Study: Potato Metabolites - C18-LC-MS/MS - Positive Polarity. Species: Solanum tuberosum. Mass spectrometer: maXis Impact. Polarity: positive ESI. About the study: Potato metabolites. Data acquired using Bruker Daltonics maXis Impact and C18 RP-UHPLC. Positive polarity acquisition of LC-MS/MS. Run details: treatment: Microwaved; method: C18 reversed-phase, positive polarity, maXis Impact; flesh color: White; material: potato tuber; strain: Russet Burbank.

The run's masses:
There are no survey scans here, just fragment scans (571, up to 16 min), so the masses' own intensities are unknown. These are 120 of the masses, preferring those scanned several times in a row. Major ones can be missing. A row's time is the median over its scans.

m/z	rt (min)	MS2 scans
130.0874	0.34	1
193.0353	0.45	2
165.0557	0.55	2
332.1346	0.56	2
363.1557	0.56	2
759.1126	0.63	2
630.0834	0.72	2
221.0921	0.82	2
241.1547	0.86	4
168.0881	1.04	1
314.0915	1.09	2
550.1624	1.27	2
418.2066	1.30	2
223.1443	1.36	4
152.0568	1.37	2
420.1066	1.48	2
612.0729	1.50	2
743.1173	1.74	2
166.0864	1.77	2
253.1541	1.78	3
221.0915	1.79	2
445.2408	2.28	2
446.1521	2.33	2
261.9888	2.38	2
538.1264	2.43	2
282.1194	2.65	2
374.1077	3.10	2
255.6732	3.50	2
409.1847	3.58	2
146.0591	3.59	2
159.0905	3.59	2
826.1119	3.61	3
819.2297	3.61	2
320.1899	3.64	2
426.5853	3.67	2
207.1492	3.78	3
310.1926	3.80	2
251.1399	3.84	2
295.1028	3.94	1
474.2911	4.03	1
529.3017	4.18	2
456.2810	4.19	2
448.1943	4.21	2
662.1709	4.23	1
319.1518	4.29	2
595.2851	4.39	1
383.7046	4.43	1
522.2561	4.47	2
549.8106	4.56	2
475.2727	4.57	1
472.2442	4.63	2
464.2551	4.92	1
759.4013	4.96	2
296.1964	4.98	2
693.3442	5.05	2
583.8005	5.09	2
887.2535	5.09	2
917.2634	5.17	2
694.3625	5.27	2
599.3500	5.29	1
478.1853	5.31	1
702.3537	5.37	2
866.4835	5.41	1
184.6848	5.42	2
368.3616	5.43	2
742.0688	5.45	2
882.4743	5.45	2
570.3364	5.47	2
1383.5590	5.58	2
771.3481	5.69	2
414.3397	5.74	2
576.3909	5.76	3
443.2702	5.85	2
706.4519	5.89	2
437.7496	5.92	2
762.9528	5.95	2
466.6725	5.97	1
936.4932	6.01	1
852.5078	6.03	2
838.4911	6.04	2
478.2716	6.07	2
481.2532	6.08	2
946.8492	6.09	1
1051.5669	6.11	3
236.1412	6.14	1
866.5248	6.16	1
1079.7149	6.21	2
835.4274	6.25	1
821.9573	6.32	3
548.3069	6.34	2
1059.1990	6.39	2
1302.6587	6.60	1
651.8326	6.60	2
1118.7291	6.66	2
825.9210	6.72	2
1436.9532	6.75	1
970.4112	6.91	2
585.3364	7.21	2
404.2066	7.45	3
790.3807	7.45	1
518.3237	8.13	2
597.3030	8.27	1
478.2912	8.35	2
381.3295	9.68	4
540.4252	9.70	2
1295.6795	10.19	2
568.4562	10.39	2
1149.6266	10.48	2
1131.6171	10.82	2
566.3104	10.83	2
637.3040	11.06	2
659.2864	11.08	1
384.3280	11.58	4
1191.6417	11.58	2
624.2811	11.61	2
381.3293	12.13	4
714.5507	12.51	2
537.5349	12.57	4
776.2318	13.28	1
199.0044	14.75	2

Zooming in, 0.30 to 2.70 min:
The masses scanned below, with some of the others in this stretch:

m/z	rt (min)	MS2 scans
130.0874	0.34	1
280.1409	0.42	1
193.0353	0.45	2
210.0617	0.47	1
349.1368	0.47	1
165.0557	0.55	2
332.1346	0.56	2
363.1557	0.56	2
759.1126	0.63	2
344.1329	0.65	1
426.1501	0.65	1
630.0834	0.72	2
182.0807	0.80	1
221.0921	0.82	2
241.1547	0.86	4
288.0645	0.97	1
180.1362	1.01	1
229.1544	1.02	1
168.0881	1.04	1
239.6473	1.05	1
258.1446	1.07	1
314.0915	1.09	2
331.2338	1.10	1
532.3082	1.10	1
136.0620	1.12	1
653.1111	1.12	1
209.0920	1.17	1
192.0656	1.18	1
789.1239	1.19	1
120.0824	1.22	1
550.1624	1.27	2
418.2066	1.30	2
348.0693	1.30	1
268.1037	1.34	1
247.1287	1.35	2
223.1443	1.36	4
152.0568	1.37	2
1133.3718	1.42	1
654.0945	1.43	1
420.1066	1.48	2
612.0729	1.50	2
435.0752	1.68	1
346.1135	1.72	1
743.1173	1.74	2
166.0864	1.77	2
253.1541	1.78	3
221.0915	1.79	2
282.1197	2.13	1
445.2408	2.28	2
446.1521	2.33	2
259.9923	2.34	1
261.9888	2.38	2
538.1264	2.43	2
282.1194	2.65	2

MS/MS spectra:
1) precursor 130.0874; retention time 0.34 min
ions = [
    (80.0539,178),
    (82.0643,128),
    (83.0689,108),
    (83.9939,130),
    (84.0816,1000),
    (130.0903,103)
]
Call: Neutral losses: CH2O2 to 84.0816. Fragments with one fitting formula: 84.0816 C5H10N+.

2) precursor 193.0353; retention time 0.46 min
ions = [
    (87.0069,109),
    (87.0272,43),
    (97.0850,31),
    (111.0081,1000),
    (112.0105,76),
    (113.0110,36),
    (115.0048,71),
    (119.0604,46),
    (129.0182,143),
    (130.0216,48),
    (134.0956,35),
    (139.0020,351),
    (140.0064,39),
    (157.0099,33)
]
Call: [M+H]+ of C6H8O7, probably Citric acid, O=C(O)CC(O)(CC(=O)O)C(=O)O. (p = 0.71). Likely class: Carboxylic acids and derivatives. A better scan would help confirm this.
Fragment ions: m/z 87.0069 C3H3O3+ (C3H6O4 lost); m/z 111.0081 C5H3O3+; m/z 129.0182 C5H5O4+ (CH2O2 + H2O lost)
Candidates for C6H8O7 [M+H]+, with the chance of each: Citric acid, O=C(O)CC(O)(CC(=O)O)C(=O)O (71%); 2-(dioxiran-3-ylmethyl)-2-hydroxybutanedioic acid, O=C(O)CC(O)(CC1OO1)C(=O)O (10%); other (19%)

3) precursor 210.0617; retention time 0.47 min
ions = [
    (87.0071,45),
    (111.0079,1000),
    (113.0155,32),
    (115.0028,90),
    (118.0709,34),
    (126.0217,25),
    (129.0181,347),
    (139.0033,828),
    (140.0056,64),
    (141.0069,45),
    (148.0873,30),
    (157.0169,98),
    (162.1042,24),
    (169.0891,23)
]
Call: Appears at about the same time as scan 2, and the two masses fit one molecule, C6H8O7, as [M+H]+ there and [M+NH4]+ here. [M+NH4]+ of C6H8O7, probably Citric acid, O=C(O)CC(O)(CC(=O)O)C(=O)O. (p = 0.78). Likely class: Carboxylic acids and derivatives.
Fragment ions: m/z 87.0071 C3H3O3+ (C3H9NO4 lost); m/z 111.0079 C5H3O3+; m/z 115.0028 C4H3O4+; m/z 129.0181 C5H5O4+
Candidates for C6H8O7 [M+NH4]+, with the chance of each: Citric acid, O=C(O)CC(O)(CC(=O)O)C(=O)O (78%); other (22%)

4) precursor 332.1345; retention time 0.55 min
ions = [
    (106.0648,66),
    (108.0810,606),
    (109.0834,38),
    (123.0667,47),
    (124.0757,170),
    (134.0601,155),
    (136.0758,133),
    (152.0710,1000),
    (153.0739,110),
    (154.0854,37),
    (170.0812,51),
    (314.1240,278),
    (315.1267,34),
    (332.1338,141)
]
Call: [M+H]+ of C14H21NO8; a weak lead is Pyridoxine + O-Hex, Cc1ncc(COC2OC(CO)C(O)C(O)C2O)c(CO)c1O or something close to it. (p = 0.67). Likely class: Pyridines and derivatives.
Fragment ions: m/z 106.0648 C7H8N+; m/z 108.0810 C7H10N+; m/z 124.0757 C7H10NO+; m/z 134.0601 C8H8NO+ (C6H14O7 lost); m/z 136.0758 C8H10NO+ (C6H12O7 lost); m/z 152.0710 C8H10NO2+ (C6H12O6 lost); m/z 170.0812 C8H12NO3+ (C6H10O5 lost); m/z 314.1240 C14H20NO7+ (H2O lost); m/z 332.1338 C14H22NO8+ (precursor)
Candidates for C14H21NO8 [M+H]+, with the chance of each: Pyridoxine + O-Hex, Cc1ncc(COC2OC(CO)C(O)C(O)C2O)c(CO)c1O (24%); Cc1ncc(COCC2OC(O)C(O)C(O)C2O)c(CO)c1O (6%); Cc1ncc(COC2(CO)OC(CO)C(O)C2O)c(CO)c1O (4%); other (66%)

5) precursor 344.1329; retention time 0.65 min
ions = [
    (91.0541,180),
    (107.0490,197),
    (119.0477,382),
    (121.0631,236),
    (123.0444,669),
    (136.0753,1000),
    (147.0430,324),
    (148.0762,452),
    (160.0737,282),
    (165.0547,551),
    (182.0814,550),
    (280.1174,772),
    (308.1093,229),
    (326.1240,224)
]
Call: [M+H]+ of C15H21NO8; probably N-Fructosyl tyrosine, O=C(O)C(Cc1ccc(O)cc1)NCC1(O)OC(CO)C(O)C1O or a near isomer. (p = 0.77).
Fragment ions: m/z 91.0541 C7H7+; m/z 107.0490 C7H7O+; m/z 123.0444 C7H7O2+; m/z 136.0753 C8H10NO+; m/z 147.0430 C9H7O2+ (C6H15NO6 lost); m/z 148.0762 C9H10NO+ (C6H12O7 lost); m/z 165.0547 C9H9O3+ (C6H13NO5 lost); m/z 182.0814 C9H12NO3+ (C6H10O5 lost); m/z 280.1174 C14H18NO5+ (CH2O2 + H2O lost); m/z 326.1240 C15H20NO7+ (H2O lost)
Candidates for C15H21NO8 [M+H]+, with the chance of each: N-(1-deoxy-fructopyranos-1-yl)-tyrosine betaine, O=C(O)C(Cc1ccc(O)cc1)NCC1(O)OCC(O)C(O)C1O (16%); N-Fructosyl tyrosine, O=C(O)C(Cc1ccc(O)cc1)NCC1(O)OC(CO)C(O)C1O (16%); O=C(O)C(Cc1ccc(O)cc1)NCC(=O)C(O)C(O)C(O)CO (4%); other (64%)

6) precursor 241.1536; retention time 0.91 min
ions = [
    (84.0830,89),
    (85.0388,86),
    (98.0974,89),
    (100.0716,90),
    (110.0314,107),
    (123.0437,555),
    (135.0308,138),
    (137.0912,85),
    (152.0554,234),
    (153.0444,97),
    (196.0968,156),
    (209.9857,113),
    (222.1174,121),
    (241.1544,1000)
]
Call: Best ion formula, uncertain: C12H21N2O3+. A better scan would help confirm this.

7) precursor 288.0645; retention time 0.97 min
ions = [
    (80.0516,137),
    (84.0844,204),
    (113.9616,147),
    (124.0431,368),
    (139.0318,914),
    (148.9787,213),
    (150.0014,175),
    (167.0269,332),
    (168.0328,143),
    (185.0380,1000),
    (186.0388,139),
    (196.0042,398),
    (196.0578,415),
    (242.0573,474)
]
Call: Best ion formula, uncertain: C10H14N3O5S+. (p = 0.53).
Fragment ions: m/z 124.0431 C3H10NO2S+ (C7H4N2O3 lost); m/z 139.0318 C6H7N2S+ (C4H7NO5 lost); m/z 150.0014 C7H4NOS+ (C3H10N2O4 lost); m/z 167.0269 C7H7N2OS+ (C3H7NO4 lost); m/z 185.0380 C7H9N2O2S+ (C3H5NO3 lost)

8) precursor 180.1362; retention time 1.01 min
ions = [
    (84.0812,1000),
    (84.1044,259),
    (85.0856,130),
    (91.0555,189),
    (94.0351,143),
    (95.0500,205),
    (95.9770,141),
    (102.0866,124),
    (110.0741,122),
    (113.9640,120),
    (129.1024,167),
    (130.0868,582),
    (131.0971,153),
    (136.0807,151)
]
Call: Fragments with one fitting formula: 84.0812 C5H10N+.

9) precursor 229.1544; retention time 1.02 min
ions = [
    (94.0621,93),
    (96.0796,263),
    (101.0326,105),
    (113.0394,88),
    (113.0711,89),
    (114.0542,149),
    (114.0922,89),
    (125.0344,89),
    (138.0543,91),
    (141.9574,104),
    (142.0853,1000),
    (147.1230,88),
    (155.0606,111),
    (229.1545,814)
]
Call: Best ion formula, uncertain: C11H21N2O3+. (p = 0.57).
Fragment ions: m/z 96.0796 C6H10N+ (C5H11NO3 lost); m/z 113.0394 C9H5+; m/z 113.0711 C5H9N2O+ (C6H12O2 lost); m/z 114.0542 C5H8NO2+ (C6H13NO lost); m/z 114.0922 C6H12NO+ (C5H9NO2 lost); m/z 125.0344 C5H5N2O2+; m/z 142.0853 C7H12NO2+ (C4H9NO lost); m/z 229.1545 C11H21N2O3+ (precursor)

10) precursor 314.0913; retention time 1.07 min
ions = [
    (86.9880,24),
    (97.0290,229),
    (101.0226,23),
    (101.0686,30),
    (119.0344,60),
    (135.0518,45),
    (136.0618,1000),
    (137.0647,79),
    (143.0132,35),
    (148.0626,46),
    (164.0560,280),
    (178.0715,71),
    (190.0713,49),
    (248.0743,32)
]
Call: C11H16N5O4S+; most likely C11H15N5O4S as [M+H]+. No structure assigned. (p = 0.82).
Fragment ions: m/z 97.0290 C5H5O2+; m/z 136.0618 C5H6N5+ (C6H10O4S lost); m/z 148.0626 C6H6N5+ (C5H10O4S lost); m/z 164.0560 C6H6N5O+ (C5H10O3S lost); m/z 178.0715 C7H8N5O+ (C4H8O3S lost); m/z 190.0713 C8H8N5O+ (C3H8O3S lost)

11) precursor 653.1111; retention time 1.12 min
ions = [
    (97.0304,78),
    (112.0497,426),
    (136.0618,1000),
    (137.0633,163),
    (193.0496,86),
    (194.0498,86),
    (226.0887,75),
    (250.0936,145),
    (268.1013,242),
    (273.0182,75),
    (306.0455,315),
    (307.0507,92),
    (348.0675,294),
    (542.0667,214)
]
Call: [M+H]+ of C19H26N8O14P2; a weak lead is Nc1ccn(C2OC(COP(=O)(O)OC3C(COP(=O)(O)O)OC(n4cnc5c(N)ncnc54)C3O)C(O)C2O)c(=O)n1 or something close to it. (p = 0.52). Likely class: Pyrimidine nucleotides.
Fragment ions: m/z 112.0497 C4H6N3O+

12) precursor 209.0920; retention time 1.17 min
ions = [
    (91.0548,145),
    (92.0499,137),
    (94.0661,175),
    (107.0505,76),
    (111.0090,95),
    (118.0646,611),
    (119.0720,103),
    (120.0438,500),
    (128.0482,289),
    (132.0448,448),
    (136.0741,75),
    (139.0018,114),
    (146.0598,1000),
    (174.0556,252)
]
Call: C10H12N2O3, [M+H]+: Kynurenine or an isomer (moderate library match). C(=O)(CC(N)C(=O)O)c1ccccc1N.
Fragment ions: m/z 91.0548 C7H7+ (C3H6N2O3 lost); m/z 92.0499 C6H6N+ (C4H7NO3 lost); m/z 94.0661 C6H8N+ (C4H5NO3 lost); m/z 118.0646 C8H8N+ (C2H5NO3 lost); m/z 119.0720 C8H9N+•; m/z 120.0438 C7H6NO+ (C3H7NO2 lost); m/z 132.0448 C8H6NO+ (C2H7NO2 lost); m/z 146.0598 C9H8NO+ (CH5NO2 lost); m/z 174.0556 C10H8NO2+ (H2O + NH3 lost)

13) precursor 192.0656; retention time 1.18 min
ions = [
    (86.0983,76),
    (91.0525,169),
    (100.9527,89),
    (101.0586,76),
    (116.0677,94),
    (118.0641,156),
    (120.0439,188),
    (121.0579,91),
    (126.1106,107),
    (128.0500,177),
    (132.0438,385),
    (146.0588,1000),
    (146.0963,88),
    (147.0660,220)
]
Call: Appears at about the same time as scan 12, and the two masses fit one molecule, C10H12N2O3, as [M+H]+ there and [M+H-NH3]+ here. The ion is then C10H10NO3+.

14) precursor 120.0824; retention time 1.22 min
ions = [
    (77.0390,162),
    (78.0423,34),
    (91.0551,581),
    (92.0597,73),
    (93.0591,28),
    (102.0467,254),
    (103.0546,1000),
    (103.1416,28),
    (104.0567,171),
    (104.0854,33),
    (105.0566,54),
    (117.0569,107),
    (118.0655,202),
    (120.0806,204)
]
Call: Fragments with one fitting formula: 118.0655 C8H8N+, 103.0546 C8H7+, 91.0551 C7H7+, 77.0390 C6H5+.

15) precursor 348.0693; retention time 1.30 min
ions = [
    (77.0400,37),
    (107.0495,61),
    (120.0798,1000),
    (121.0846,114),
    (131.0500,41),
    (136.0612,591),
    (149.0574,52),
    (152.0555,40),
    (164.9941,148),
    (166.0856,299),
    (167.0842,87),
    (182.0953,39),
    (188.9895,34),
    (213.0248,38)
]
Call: C10H15N5O7P+; most likely C10H14N5O7P as [M+H]+. No structure assigned. (p = 0.95).
Fragment ions: m/z 107.0495 C7H7O+
Candidates for C10H14N5O7P [M+H]+, with the chance of each: N=C1N=CN=C2C1N=CN2C1OC(CO)C(O)C1OP(=O)(O)O (19%); 3'-AMP, Nc1ncnc2c1ncn2C1OC(CO)C(OP(=O)(O)O)C1O (16%); Nc1ncnc2c1ncn2C1OC(CO)C2OP(O)(O)(O)OC21 (3%); other (62%)

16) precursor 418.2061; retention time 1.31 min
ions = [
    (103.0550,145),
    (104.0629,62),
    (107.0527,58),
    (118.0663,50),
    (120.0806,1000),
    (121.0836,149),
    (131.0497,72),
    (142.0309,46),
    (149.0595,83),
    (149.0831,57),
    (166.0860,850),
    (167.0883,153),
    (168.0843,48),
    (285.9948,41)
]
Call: Fragments with one fitting formula: 118.0663 C8H8N+, 103.0550 C8H7+.

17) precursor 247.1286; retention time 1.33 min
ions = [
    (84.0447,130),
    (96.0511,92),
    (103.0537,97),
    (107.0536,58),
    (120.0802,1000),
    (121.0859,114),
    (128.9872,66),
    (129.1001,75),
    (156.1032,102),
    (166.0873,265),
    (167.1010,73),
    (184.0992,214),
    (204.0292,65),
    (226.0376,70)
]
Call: Best ion formula, uncertain: C10H19N2O5+. A better scan would help confirm this. (p = 0.71).
Fragment ions: m/z 84.0447 C4H6NO+ (C6H13NO4 lost); m/z 103.0537 C8H7+; m/z 156.1032 C8H14NO2+ (C2H5NO3 lost); m/z 166.0873 C9H12NO2+

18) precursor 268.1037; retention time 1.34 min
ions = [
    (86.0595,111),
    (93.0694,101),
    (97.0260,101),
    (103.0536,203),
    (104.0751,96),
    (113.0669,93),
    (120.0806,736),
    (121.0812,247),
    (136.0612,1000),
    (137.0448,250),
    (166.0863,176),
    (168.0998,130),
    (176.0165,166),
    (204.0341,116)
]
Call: [M+H]+ of C10H13N5O4; a weak lead is Adenosine, Nc1ncnc2c1ncn2C1OC(CO)C(O)C1O or something close to it. (p = 0.56). Likely class: Purine nucleosides.
Fragment ions: m/z 86.0595 C4H8NO+ (C6H6N4O3 lost); m/z 93.0694 C7H9+ (C3H5N5O4 lost); m/z 97.0260 C3H3N3O+•; m/z 137.0448 C5H5N4O+ (C5H9NO3 lost); m/z 168.0998 C7H12N4O+•
Candidates for C10H13N5O4 [M+H]+, with the chance of each: Adenosine, Nc1ncnc2c1ncn2C1OC(CO)C(O)C1O (26%); 2-(hydroxymethyl)-5-(2-imino-1H-purin-9-yl)oxolane-3,4-diol, N=c1nc2c(c[nH]1)ncn2C1OC(CO)C(O)C1O (3%); other (71%)

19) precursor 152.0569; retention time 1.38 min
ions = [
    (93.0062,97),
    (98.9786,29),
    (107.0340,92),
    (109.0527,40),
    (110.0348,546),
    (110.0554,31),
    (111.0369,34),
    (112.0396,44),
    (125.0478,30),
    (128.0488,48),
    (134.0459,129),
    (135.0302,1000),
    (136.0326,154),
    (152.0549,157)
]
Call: Ion formula C5H6N5O+; adduct and structure open. A better scan would help confirm this. (p = 0.98).
Fragment ions: m/z 110.0348 C4H4N3O+ (CH2N2 lost); m/z 134.0459 C5H4N5+ (H2O lost); m/z 135.0302 C5H3N4O+ (NH3 lost)

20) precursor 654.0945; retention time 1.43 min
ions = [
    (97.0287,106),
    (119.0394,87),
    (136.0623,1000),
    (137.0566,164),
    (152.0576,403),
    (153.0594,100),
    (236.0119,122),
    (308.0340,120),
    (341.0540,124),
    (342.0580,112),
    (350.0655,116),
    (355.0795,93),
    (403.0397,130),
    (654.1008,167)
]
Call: C19H26N7O15P2+; most likely C19H25N7O15P2 as [M+H]+. No structure assigned. (p = 0.74).
Fragment ions: m/z 97.0287 C5H5O2+; m/z 654.1008 C19H26N7O15P2+ (precursor)
Candidates for C19H25N7O15P2 [M+H]+, with the chance of each: Nc1ncnc2c1ncn2C1OC(CO)C(OP(=O)(O)OCC2OC(n3ccc(=O)[nH]c3=O)C(O)C2OP(=O)(O)O)C1O (35%); Nc1ncnc2c1ncn2C1OC(COP(=O)(O)OP(=O)(O)OCC2OC(n3ccc(=O)[nH]c3=O)C(O)C2O)C(O)C1O (5%); Nc1ncnc2c1ncn2C1OC(COP(=O)(OCC2OC(n3ccc(=O)[nH]c3=O)C(O)C2O)OP(=O)(O)O)C(O)C1O (4%); Nc1ncnc2c1ncn2C1OC(COP(=O)(O)C2(O)C(CO)OC(n3ccc(=O)[nH]c3=O)C2OP(=O)(O)O)C(O)C1O (3%); other (53%)

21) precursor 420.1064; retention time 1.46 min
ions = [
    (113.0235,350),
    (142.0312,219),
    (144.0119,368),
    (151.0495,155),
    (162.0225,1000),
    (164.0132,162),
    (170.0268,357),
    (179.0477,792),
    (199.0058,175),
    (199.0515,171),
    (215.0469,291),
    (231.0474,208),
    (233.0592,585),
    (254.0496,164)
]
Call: Best ion formula, uncertain: C15H22N3O9S+. (p = 0.80). Likely class: Carboxylic acids and derivatives.
Fragment ions: m/z 113.0235 C5H5O3+; m/z 142.0312 C6H8NOS+; m/z 144.0119 C5H6NO2S+; m/z 151.0495 C7H7N2O2+; m/z 162.0225 C5H8NO3S+; m/z 170.0268 C7H8NO2S+; m/z 179.0477 C5H11N2O3S+; m/z 199.0058 C8H7O4S+; m/z 199.0515 C11H7N2O2+; m/z 215.0469 C11H7N2O3+; m/z 233.0592 C8H13N2O4S+ (C7H9NO5 lost)
Candidates for C15H21N3O9S [M+H]+, with the chance of each: NC(CCC(=O)NC(CSC1CC(=O)OC(=O)C1)C(=O)NCC(=O)O)C(=O)O (in silico) (11%); NC(CCC(=O)NC(CSC1CC(=O)C(O)=C1O)C(=O)NCC(=O)O)C(=O)O (in silico) (4%); other (85%)

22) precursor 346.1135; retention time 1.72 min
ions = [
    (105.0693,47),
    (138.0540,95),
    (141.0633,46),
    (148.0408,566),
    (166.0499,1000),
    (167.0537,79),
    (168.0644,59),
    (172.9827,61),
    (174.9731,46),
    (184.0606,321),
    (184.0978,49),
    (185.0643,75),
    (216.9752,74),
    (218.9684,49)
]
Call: C14H20NO9+; most likely C14H19NO9 as [M+H]+. No structure assigned. (p = 0.79).
Fragment ions: m/z 105.0693 C8H9+; m/z 138.0540 C7H8NO2+; m/z 166.0499 C8H8NO3+ (C6H12O6 lost); m/z 168.0644 C8H10NO3+ (C6H10O6 lost); m/z 184.0606 C8H10NO4+ (C6H10O5 lost); m/z 184.0978 C9H14NO3+ (C5H6O6 lost)

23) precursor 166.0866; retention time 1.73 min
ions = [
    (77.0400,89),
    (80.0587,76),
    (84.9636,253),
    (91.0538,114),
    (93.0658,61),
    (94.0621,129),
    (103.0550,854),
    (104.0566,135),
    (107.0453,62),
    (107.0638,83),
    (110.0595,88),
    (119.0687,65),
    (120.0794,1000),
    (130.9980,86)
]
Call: Best ion formula, uncertain: C9H12NO2+. A better scan would help confirm this.

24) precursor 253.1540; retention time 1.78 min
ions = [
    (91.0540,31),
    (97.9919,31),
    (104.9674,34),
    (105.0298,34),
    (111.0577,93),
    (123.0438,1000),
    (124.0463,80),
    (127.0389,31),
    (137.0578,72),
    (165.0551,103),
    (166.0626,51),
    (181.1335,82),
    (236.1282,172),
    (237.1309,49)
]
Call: [M+H]+ of C13H20N2O3; best candidate, uncertain: N-(4-aminobutyl)-3-(3,4-dihydroxyphenyl)propanimidic acid, NCCCCNC(=O)CCc1ccc(O)c(O)c1. (p = 0.69). Likely class: Phenols.
Fragment ions: m/z 123.0438 C7H7O2+ (C6H14N2O lost); m/z 165.0551 C9H9O3+ (C4H12N2 lost); m/z 181.1335 C10H17N2O+ (C3H4O2 lost); m/z 236.1282 C13H18NO3+ (NH3 lost)
Candidates for C13H20N2O3 [M+H]+, with the chance of each: N-(4-aminobutyl)-3-(3,4-dihydroxyphenyl)propanimidic acid, NCCCCNC(=O)CCc1ccc(O)c(O)c1 (69%); other (31%)

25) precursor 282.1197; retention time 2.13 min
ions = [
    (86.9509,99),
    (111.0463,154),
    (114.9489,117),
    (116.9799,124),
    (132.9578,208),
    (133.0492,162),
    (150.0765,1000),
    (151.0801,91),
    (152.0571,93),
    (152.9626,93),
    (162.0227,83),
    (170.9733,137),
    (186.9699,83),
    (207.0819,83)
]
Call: Best ion formula, uncertain: C11H16N5O4+. (p = 0.84).
Fragment ions: m/z 133.0492 C5H9O4+ (C6H7N5 lost); m/z 152.0571 C5H6N5O+ (C6H10O3 lost)

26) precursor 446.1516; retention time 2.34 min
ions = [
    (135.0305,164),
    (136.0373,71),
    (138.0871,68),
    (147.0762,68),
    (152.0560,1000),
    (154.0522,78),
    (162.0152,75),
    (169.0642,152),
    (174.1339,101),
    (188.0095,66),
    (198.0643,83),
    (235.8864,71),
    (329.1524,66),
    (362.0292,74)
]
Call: Fragments with one fitting formula: 174.1339 C6H16N5O+, 147.0762 C5H11N2O3+.

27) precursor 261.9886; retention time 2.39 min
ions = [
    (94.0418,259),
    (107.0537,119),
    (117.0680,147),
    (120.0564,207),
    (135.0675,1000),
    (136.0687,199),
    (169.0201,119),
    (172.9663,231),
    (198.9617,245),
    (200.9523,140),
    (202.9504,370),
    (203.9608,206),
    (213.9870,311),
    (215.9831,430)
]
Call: Ranked ion formulas (unconfirmed): C9H10BrFNO2+ 0.08. Neutral losses: CH2O2 to 215.9831.

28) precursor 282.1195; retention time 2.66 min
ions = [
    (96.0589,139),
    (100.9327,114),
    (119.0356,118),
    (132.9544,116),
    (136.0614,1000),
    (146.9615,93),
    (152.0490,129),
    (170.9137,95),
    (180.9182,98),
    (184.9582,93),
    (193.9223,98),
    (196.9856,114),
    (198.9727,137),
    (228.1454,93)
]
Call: C11H16N5O4+; most likely C11H15N5O4 as [M+H]+. No structure assigned. (p = 0.84).
Fragment ions: m/z 119.0356 C5H3N4+ (C6H13NO4 lost); m/z 136.0614 C5H6N5+ (C6H10O4 lost)

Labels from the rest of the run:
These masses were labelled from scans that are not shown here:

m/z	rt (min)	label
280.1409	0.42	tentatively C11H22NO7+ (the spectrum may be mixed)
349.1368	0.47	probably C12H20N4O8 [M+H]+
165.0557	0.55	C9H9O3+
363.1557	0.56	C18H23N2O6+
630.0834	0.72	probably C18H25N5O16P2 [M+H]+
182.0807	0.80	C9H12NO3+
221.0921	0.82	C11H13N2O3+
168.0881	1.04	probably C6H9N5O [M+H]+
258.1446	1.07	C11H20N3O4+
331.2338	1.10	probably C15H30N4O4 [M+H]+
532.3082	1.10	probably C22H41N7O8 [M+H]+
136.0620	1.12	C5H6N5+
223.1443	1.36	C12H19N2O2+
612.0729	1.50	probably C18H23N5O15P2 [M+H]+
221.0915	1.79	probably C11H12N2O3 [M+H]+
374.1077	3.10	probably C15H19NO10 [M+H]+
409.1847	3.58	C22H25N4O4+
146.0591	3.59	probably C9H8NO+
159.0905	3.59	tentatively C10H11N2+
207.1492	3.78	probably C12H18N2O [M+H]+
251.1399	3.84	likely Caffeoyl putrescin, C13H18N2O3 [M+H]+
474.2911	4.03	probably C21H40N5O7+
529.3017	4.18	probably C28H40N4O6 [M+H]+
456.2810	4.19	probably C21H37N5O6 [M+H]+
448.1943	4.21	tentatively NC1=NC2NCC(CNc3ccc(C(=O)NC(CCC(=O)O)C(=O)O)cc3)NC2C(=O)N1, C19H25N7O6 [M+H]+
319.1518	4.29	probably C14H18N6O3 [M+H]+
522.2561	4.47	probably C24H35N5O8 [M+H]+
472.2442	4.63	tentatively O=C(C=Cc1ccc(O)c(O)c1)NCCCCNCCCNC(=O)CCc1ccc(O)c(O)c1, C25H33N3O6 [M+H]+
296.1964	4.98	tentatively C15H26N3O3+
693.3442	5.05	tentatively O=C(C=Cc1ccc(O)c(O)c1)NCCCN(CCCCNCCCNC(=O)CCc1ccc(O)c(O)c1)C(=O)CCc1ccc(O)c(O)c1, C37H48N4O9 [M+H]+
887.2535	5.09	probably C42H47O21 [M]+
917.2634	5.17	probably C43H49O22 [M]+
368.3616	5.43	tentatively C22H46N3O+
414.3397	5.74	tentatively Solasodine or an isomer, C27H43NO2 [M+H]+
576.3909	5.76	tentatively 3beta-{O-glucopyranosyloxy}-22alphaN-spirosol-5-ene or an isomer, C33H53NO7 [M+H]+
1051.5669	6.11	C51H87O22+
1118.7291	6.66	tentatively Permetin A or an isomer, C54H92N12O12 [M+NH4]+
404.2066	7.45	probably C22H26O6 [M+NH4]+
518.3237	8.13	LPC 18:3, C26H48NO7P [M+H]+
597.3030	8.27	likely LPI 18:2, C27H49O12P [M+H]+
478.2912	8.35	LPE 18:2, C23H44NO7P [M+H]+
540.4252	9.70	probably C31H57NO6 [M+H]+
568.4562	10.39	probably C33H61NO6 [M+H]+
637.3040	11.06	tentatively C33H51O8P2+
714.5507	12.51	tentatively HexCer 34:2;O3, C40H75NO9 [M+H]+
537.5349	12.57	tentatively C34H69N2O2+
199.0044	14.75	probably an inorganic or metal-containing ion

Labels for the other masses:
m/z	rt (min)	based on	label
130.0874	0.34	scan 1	unknown
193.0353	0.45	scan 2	likely Citric acid, C6H8O7 [M+H]+
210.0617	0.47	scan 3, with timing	probably [M+NH4]+ of the molecule that gives 193.0353 (likely Citric acid)
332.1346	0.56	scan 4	tentatively Pyridoxine + O-Hex or an isomer, C14H21NO8 [M+H]+
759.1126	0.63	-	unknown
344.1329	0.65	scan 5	likely N-Fructosyl tyrosine or an isomer, C15H21NO8 [M+H]+
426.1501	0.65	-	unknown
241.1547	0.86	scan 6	tentatively C12H21N2O3+
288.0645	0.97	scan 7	tentatively C10H14N3O5S+
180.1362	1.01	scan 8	unknown
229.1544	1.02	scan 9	tentatively C11H21N2O3+
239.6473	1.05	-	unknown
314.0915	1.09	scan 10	probably C11H15N5O4S [M+H]+
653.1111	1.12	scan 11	tentatively Nc1ccn(C2OC(COP(=O)(O)OC3C(COP(=O)(O)O)OC(n4cnc5c(N)ncnc54)C3O)C(O)C2O)c(=O)n1 or an isomer, C19H26N8O14P2 [M+H]+
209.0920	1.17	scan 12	tentatively Kynurenine or an isomer, C10H12N2O3 [M+H]+
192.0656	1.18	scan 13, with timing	probably [M+H-NH3]+ of the molecule that gives 209.0920 (tentatively Kynurenine or an isomer)
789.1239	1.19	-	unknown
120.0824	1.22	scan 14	unknown
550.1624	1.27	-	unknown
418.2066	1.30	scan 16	unknown
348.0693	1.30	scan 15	probably C10H14N5O7P [M+H]+
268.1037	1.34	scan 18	tentatively Adenosine or an isomer, C10H13N5O4 [M+H]+
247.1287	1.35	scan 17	tentatively C10H19N2O5+
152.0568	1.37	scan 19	probably C5H6N5O+
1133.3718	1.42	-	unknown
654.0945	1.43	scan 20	probably C19H25N7O15P2 [M+H]+
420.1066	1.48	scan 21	tentatively C15H22N3O9S+
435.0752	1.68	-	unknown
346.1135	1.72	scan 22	probably C14H19NO9 [M+H]+
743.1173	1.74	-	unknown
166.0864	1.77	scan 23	tentatively C9H12NO2+
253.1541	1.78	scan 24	tentatively N-(4-aminobutyl)-3-(3,4-dihydroxyphenyl)propanimidic acid, C13H20N2O3 [M+H]+
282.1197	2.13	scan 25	tentatively C11H16N5O4+
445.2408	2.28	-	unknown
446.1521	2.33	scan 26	unknown
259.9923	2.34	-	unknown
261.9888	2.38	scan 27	unknown
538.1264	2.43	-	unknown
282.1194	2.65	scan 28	probably C11H15N5O4 [M+H]+
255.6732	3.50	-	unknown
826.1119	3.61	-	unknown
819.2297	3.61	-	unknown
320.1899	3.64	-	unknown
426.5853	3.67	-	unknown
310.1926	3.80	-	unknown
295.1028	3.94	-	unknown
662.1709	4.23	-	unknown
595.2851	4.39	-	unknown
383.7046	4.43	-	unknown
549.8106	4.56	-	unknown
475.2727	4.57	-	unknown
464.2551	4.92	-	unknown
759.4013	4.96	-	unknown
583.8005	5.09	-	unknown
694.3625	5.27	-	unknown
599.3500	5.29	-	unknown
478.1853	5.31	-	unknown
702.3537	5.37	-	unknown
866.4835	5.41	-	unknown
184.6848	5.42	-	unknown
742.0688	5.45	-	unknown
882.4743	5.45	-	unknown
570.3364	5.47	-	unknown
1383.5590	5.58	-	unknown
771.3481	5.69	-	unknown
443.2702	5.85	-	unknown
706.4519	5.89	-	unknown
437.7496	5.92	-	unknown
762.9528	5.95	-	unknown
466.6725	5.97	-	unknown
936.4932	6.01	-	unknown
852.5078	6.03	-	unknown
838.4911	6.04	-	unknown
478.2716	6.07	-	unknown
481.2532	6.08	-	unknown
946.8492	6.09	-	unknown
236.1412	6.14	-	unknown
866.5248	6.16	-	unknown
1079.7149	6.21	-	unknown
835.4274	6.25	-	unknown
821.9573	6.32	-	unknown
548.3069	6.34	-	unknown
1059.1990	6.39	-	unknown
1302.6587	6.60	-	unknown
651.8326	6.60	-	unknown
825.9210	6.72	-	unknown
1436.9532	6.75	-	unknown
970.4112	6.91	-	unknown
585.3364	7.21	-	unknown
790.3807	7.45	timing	probably [2M+NH4]+ of the molecule that gives 404.2066 (C22H26O6)
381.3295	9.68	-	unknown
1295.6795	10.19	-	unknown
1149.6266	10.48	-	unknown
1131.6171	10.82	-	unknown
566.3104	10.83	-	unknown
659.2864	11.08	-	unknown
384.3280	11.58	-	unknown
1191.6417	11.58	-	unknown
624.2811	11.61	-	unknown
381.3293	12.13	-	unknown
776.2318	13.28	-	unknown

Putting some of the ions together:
- At 0.45 min, 2 masses probably come from one molecule, likely Citric acid (C6H8O7): 193.0353 [M+H]+ and 210.0617 [M+NH4]+.
- At 1.17 min, 2 masses probably come from one molecule, tentatively Kynurenine or an isomer (C10H12N2O3): 209.0920 [M+H]+ and 192.0656 [M+H-NH3]+.
- At 7.45 min, 2 masses probably come from one molecule, C22H26O6: 404.2066 [M+NH4]+ and 790.3807 [2M+NH4]+.